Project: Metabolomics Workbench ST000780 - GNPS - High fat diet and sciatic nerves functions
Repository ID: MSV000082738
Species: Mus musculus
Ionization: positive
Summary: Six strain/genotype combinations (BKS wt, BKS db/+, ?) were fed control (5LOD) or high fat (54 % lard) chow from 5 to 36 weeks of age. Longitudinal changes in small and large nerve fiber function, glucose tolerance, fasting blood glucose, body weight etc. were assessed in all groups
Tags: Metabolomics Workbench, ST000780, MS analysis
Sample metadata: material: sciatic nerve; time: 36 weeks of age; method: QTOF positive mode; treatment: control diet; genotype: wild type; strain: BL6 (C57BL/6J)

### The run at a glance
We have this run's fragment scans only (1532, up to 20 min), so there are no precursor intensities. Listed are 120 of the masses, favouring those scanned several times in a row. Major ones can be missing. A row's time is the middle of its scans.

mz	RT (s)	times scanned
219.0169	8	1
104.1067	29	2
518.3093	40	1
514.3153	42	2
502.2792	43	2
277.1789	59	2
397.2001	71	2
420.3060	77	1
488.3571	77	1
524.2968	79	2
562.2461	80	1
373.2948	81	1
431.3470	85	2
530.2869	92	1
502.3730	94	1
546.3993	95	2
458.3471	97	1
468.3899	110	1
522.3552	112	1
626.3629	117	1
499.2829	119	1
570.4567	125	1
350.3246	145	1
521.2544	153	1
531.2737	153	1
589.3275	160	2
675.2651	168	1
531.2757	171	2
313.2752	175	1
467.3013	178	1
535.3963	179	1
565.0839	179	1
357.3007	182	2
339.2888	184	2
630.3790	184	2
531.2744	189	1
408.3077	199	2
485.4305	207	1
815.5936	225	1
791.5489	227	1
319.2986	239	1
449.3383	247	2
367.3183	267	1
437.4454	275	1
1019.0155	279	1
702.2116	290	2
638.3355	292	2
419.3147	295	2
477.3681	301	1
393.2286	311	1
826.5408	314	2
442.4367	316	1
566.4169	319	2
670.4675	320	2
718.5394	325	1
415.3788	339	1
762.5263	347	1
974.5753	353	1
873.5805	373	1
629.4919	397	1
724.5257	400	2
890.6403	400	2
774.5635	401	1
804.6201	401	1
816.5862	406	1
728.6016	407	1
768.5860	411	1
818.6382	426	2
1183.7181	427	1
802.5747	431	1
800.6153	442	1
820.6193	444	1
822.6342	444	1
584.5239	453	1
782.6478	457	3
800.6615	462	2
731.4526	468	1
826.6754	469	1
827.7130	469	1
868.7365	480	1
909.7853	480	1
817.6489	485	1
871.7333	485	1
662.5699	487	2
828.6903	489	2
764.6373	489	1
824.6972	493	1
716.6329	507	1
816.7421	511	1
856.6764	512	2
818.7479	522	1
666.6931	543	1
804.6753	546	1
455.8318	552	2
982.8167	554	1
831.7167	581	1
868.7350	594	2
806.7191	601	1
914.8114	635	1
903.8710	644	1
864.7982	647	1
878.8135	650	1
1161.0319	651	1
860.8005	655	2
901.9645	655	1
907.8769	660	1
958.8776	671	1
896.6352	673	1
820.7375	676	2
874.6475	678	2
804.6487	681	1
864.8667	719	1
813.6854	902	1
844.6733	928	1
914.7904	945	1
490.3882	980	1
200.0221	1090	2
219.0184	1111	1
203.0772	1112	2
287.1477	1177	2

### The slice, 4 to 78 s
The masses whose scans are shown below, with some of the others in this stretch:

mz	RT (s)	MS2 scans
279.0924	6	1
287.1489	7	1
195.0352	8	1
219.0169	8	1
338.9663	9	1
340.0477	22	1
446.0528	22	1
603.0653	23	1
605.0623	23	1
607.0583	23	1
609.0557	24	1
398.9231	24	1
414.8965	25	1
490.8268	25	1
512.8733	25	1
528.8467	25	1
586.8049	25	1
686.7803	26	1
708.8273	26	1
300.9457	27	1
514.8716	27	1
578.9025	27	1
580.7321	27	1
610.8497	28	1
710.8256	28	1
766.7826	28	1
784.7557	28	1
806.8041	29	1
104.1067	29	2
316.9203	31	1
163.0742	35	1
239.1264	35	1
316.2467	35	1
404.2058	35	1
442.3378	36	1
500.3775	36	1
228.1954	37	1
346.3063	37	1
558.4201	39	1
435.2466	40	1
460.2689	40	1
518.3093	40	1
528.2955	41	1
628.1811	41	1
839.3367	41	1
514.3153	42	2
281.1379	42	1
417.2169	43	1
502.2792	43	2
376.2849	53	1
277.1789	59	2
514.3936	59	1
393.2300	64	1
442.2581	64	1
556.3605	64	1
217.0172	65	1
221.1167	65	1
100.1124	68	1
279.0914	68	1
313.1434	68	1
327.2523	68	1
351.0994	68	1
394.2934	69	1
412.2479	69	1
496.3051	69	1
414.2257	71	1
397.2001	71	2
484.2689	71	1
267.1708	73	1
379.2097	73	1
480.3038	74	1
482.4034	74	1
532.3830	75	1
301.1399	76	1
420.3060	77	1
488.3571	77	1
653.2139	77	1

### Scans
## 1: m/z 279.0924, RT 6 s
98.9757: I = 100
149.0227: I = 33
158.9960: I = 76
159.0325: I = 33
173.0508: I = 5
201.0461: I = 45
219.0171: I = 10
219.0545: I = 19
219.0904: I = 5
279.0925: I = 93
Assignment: Ion formula C18H16OP+; adduct and structure open. Much of the strong signal is not assigned to this ion.

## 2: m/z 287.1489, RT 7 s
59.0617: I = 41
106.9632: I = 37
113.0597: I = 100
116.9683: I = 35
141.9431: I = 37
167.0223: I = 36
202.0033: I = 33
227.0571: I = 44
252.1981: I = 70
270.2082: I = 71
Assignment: Tentative composition C14H23O6+. The call may need more than this one scan. Much of the strong signal is not assigned to this ion.

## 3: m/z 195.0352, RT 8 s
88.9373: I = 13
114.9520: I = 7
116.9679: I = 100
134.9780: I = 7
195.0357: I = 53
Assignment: Reads as inorganic or metal-containing ion. Confidence 0.80.

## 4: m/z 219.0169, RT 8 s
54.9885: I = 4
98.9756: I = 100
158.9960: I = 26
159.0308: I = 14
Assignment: Reads as metal adduct ion. Confidence 0.66.

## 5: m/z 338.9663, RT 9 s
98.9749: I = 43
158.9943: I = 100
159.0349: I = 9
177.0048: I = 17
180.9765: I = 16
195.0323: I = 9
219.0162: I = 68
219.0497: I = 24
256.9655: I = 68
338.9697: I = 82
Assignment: Reads as inorganic or metal-containing ion. A better scan would help confirm this. Confidence 0.78.

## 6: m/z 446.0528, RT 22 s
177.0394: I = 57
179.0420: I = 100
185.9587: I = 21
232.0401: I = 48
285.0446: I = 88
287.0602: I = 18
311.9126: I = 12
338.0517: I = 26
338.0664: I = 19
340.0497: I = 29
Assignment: Ranked ion formulas (unconfirmed): C12H20N3O11S2+ 0.11. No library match.

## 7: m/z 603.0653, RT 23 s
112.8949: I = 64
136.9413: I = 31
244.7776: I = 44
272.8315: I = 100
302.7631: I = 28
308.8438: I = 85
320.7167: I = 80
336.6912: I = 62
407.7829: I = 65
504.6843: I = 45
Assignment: Reads as inorganic or metal-containing ion. A better scan would help confirm this. Confidence 0.78.

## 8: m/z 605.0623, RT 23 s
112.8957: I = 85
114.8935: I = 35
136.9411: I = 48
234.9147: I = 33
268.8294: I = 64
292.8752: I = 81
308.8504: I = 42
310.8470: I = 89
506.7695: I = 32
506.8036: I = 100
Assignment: Reads as inorganic or metal-containing ion. Confidence 0.80.

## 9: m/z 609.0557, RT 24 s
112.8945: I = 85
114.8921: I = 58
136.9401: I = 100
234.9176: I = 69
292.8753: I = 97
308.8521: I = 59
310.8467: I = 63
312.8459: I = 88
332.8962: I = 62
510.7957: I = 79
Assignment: Reads as inorganic or metal-containing ion. Confidence 0.80.

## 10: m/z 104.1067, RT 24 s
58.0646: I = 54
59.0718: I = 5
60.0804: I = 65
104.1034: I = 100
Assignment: Neutral losses: C2H6O to 58.0646. Ranked ion formulas (unconfirmed): C5H14NO+ 0.62. Assuming C5H14NO+: assigned ions: 60.0804 C3H10N+, 58.0646 C3H8N+. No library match.

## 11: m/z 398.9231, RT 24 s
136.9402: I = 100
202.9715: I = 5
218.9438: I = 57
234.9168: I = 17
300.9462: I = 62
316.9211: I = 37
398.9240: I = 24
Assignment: Reads as inorganic or metal-containing ion. Confidence 0.80.

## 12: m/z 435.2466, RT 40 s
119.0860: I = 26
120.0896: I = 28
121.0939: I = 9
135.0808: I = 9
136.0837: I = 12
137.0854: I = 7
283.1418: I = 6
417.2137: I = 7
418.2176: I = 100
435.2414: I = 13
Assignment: Small ions: 119.0860 C9H11+. Ranked ion formulas (unconfirmed): C21H36N2NaO6+ 0.14. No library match.

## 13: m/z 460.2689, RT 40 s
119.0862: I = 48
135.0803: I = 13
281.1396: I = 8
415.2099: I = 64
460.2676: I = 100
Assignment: Tentative composition C26H38NO6+. Confidence 0.59.
Fragment ions: 119.0862 C9H11+; 135.0803 C9H11O+; 281.1396 C15H21O5+; 415.2099 C24H31O6+; 460.2676 C26H38NO6+ (precursor)

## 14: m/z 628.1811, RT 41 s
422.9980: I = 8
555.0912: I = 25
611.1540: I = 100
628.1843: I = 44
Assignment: Neutral losses: NH3 to 611.1540. Ranked ion formulas (unconfirmed): C34H30NO11+ 0.51. If right, neutral C34H26O11, [M+NH4]+. Assuming C34H30NO11+: fragment formulas: 611.1540 C34H27O11+, 555.0912 C30H19O11+. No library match.

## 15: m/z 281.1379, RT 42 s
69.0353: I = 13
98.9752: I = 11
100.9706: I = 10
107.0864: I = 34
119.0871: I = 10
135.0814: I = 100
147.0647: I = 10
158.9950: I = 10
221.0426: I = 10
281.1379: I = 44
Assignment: Ion formula C15H21O5+; adduct and structure open. A better scan would help confirm this. Confidence 0.95.
Candidates for C15H22O6 [M+H-H2O]+, with the chance of each: Cc1ccc(C2OC(CO)C(O)C(C(O)CO)O2)cc1C (0.15); Cc1ccc(C2OCC(O)C(C(O)C(O)CO)O2)cc1C (0.06); something else (0.79)
Fragment ions: 107.0864 C8H11+; 135.0814 C9H11O+; 147.0647 C6H11O4+; 281.1379 C15H21O5+ (precursor)

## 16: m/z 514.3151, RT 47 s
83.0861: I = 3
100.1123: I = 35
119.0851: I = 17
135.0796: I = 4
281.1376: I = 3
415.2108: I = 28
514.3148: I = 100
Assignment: Ranked ion formulas (unconfirmed): C30H44NO6+ 0.52. Assuming C30H44NO6+: assigned product ions: 415.2108 C24H31O6+, 281.1376 C15H21O5+, 135.0796 C9H11O+, 119.0851 C9H11+, 100.1123 C6H14N+, 83.0861 C6H11+. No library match.

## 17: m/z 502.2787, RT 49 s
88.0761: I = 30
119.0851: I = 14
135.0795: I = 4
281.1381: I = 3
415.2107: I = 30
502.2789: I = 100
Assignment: Ranked ion formulas (unconfirmed): C28H40NO7+ 0.57. Assuming C28H40NO7+: fragment formulas: 415.2107 C24H31O6+, 281.1381 C15H21O5+, 135.0795 C9H11O+, 119.0851 C9H11+, 88.0761 C4H10NO+. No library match.

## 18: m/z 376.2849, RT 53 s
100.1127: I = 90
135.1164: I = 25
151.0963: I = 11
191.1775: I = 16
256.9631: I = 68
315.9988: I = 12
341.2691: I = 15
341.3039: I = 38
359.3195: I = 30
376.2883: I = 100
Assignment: Small ions: 100.1127 C6H14N+. No confident formula. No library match.

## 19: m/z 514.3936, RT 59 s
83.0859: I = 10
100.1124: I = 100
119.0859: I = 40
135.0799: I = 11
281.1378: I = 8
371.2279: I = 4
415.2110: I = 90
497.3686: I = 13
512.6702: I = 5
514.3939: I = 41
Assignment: Neutral losses: NH3 to 497.3686. Small ions: 119.0859 C9H11+, 100.1124 C6H14N+, 83.0859 C6H11+. No confident formula. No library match.

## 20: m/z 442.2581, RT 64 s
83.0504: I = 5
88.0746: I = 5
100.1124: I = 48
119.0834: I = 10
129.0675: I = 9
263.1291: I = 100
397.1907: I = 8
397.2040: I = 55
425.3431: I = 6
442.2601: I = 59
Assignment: Neutral losses: C2H7N to 397.2040. Small ions: 100.1124 C6H14N+, 88.0746 C4H10NO+. No confident formula. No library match.

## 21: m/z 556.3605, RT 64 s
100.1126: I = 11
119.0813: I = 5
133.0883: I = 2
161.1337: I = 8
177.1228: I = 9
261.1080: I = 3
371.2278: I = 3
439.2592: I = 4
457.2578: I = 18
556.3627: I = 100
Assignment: Small ions: 161.1337 C12H17+, 119.0813 C4H11N2O2+, 100.1126 C6H14N+. No confident formula. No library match.

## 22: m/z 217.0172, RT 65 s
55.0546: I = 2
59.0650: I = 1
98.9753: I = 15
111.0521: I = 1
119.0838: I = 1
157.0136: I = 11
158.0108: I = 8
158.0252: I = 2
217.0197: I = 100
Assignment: Reads as iron adduct ion (FeC10H11NO+). Confidence 0.55.

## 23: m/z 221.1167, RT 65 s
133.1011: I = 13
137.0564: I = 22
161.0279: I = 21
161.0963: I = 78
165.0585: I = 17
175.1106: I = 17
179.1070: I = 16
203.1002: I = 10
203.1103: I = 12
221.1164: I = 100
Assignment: Ion formula C13H17O3+; adduct and structure open. A better scan would help confirm this. Confidence 0.98.
Fragment ions: 133.1011 C10H13+; 161.0963 C11H13O+; 175.1106 C12H15O+; 179.1070 C11H15O2+; 221.1164 C13H17O3+ (precursor)

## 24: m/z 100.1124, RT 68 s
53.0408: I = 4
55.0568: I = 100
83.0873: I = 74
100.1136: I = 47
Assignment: Ion formula C6H14N+; adduct and structure open.

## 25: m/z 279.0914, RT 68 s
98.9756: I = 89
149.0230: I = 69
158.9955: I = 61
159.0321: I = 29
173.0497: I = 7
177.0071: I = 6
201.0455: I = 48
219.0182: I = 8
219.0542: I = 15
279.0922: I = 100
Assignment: Reads as metal adduct ion. Confidence 0.56.

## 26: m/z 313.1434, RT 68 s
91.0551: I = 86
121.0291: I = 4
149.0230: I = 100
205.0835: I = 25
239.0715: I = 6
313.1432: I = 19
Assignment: Likely Benzyl butyl phthalate, CCCCOC(=O)c1ccccc1C(=O)OCc1ccccc1 or a close isomer (C19H20O4, [M+H]+). Confidence 0.81.
Candidates for C19H20O4 [M+H]+, with the chance of each: Benzyl butyl phthalate, CCCCOC(=O)c1ccccc1C(=O)OCc1ccccc1 (0.45); something else (0.55)
Fragment ions: 91.0551 C7H7+; 121.0291 C7H5O2+; 149.0230 C8H5O3+; 239.0715 C15H11O3+; 313.1432 C19H21O4+ (precursor)

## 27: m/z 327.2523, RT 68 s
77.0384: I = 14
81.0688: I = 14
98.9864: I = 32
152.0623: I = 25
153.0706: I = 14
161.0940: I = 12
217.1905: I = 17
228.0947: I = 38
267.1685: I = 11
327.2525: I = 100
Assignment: Small ions: 77.0384 C6H5+. No confident formula. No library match.

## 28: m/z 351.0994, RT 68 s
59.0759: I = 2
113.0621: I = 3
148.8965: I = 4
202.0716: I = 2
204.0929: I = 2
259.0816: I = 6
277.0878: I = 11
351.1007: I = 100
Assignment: Appears at about the same time as scan 26, and the two masses fit one molecule, C19H20O4, as [M+H]+ there and [M+K]+ here. That would make the ion C19H20KO4+.

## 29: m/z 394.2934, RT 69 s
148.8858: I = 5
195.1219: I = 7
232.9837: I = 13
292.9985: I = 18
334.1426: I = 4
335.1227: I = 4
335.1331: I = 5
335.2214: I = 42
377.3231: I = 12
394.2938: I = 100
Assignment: Ion formula C21H41NNaO4+; adduct and structure open. A better scan would help confirm this.

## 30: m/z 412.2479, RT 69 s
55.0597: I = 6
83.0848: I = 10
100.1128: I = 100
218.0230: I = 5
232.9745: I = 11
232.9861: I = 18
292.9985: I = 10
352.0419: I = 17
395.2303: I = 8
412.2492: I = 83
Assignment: Small ions: 100.1128 C6H14N+, 83.0848 C6H11+. Ranked ion formulas (unconfirmed): C25H34NO4+ 0.16. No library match.

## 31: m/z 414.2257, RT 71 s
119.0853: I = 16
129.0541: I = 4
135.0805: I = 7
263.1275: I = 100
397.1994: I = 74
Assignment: Likely formula C24H28O5 ([M+NH4]+, ion C24H32NO5+). Confidence 0.84.
Fragment ions: 119.0853 C9H11+; 135.0805 C9H11O+; 263.1275 C15H19O4+; 397.1994 C24H29O5+

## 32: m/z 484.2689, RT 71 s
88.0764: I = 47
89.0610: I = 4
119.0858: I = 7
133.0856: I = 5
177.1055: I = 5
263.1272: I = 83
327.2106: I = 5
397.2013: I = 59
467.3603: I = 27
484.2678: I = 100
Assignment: Small ions: 119.0858 C9H11+, 88.0764 C4H10NO+. Ranked ion formulas (unconfirmed): C28H38NO6+ 0.42. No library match.

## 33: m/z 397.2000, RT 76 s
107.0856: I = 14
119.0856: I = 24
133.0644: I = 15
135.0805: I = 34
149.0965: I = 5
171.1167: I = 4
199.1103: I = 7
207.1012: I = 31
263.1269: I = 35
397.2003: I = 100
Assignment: Comes out with scan 31, and the two masses fit one molecule, C24H28O5, as [M+NH4]+ there and [M+H]+ here. So this ion is probably C24H29O5+.
Candidates for C24H30O6 [M+H-H2O]+, with the chance of each: Dimethyldibenzylidene sorbitol, Cc1ccc(C2OC3COC(c4ccc(C)c(C)c4)OC3C(C(O)CO)O2)cc1C (0.10); Cc1cc(C)cc(C2OC3COC(c4cc(C)cc(C)c4)OC3C(C(O)CO)O2)c1 (0.03); something else (0.87)
Fragment ions: 107.0856 C8H11+; 119.0856 C9H11+; 133.0644 C9H9O+; 135.0805 C9H11O+; 149.0965 C10H13O+; 171.1167 C13H15+; 207.1012 C12H15O3+; 263.1269 C15H19O4+; 397.2003 C24H29O5+ (precursor)

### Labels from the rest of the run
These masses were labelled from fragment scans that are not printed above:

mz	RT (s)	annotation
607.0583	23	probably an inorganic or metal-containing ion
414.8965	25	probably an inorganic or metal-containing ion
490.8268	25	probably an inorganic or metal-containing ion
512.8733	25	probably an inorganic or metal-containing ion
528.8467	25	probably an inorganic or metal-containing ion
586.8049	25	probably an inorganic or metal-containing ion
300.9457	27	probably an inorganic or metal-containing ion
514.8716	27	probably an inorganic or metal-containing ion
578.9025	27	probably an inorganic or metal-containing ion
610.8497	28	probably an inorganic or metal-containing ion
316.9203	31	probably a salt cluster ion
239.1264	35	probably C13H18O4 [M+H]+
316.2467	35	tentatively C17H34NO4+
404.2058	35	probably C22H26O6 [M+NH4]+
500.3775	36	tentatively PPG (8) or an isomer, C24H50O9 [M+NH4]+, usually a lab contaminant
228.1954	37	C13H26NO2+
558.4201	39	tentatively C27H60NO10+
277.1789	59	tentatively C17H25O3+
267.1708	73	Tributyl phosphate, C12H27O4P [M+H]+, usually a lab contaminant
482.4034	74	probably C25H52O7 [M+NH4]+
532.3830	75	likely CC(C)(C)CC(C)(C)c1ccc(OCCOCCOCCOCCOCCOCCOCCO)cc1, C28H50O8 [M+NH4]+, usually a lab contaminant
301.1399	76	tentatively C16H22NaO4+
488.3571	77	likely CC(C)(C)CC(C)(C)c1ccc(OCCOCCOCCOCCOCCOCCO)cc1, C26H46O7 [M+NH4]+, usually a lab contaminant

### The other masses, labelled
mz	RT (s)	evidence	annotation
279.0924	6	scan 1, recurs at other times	probably C18H16OP+ (the spectrum may be mixed) (perhaps background, or a peak's tail)
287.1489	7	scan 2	tentatively C14H23O6+ (the spectrum may be mixed)
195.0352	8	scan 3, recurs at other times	probably an inorganic or metal-containing ion (perhaps background, or a peak's tail)
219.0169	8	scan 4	probably a metal adduct ion
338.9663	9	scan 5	probably an inorganic or metal-containing ion
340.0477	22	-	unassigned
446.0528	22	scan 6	unassigned
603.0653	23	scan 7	probably an inorganic or metal-containing ion
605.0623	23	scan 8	probably an inorganic or metal-containing ion
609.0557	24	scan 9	probably an inorganic or metal-containing ion
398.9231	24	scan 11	probably an inorganic or metal-containing ion
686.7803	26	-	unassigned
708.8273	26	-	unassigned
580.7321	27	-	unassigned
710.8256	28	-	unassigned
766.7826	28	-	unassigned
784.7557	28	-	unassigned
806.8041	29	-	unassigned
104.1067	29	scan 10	unassigned
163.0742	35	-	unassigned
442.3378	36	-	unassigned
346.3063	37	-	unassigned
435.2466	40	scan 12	unassigned
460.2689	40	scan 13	tentatively C26H38NO6+
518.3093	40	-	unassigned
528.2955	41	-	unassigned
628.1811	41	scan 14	unassigned
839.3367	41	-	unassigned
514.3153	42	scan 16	unassigned
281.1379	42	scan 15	probably C15H21O5+
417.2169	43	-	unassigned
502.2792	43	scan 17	unassigned
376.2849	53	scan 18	unassigned
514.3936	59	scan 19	unassigned
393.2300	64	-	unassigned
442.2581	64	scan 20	unassigned
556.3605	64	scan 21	unassigned
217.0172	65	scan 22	probably an iron adduct ion
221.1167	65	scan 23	probably C13H17O3+
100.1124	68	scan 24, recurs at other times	probably C6H14N+ (perhaps background, or a peak's tail)
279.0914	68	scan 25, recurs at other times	probably a metal adduct ion (perhaps background, or a peak's tail)
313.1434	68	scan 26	likely Benzyl butyl phthalate or an isomer, C19H20O4 [M+H]+, usually a lab contaminant
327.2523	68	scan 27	unassigned
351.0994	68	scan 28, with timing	probably [M+K]+ of the molecule that gives 313.1434 (likely Benzyl butyl phthalate or an isomer), usually a lab contaminant
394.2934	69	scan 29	probably C21H41NNaO4+
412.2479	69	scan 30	unassigned
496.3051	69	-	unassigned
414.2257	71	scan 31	probably C24H28O5 [M+NH4]+
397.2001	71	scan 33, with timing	probably [M+H]+ of the molecule that gives 414.2257 (C24H28O5)
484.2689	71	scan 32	unassigned
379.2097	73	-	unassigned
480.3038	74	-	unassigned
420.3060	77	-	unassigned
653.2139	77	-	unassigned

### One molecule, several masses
- At 68 s, 2 masses probably come from one molecule, likely Benzyl butyl phthalate or an isomer (C19H20O4), usually a lab contaminant: 313.1434 [M+H]+ and 351.0994 [M+K]+.
- At 71 s, 2 masses probably come from one molecule, C24H28O5: 414.2257 [M+NH4]+ and 397.2001 [M+H]+.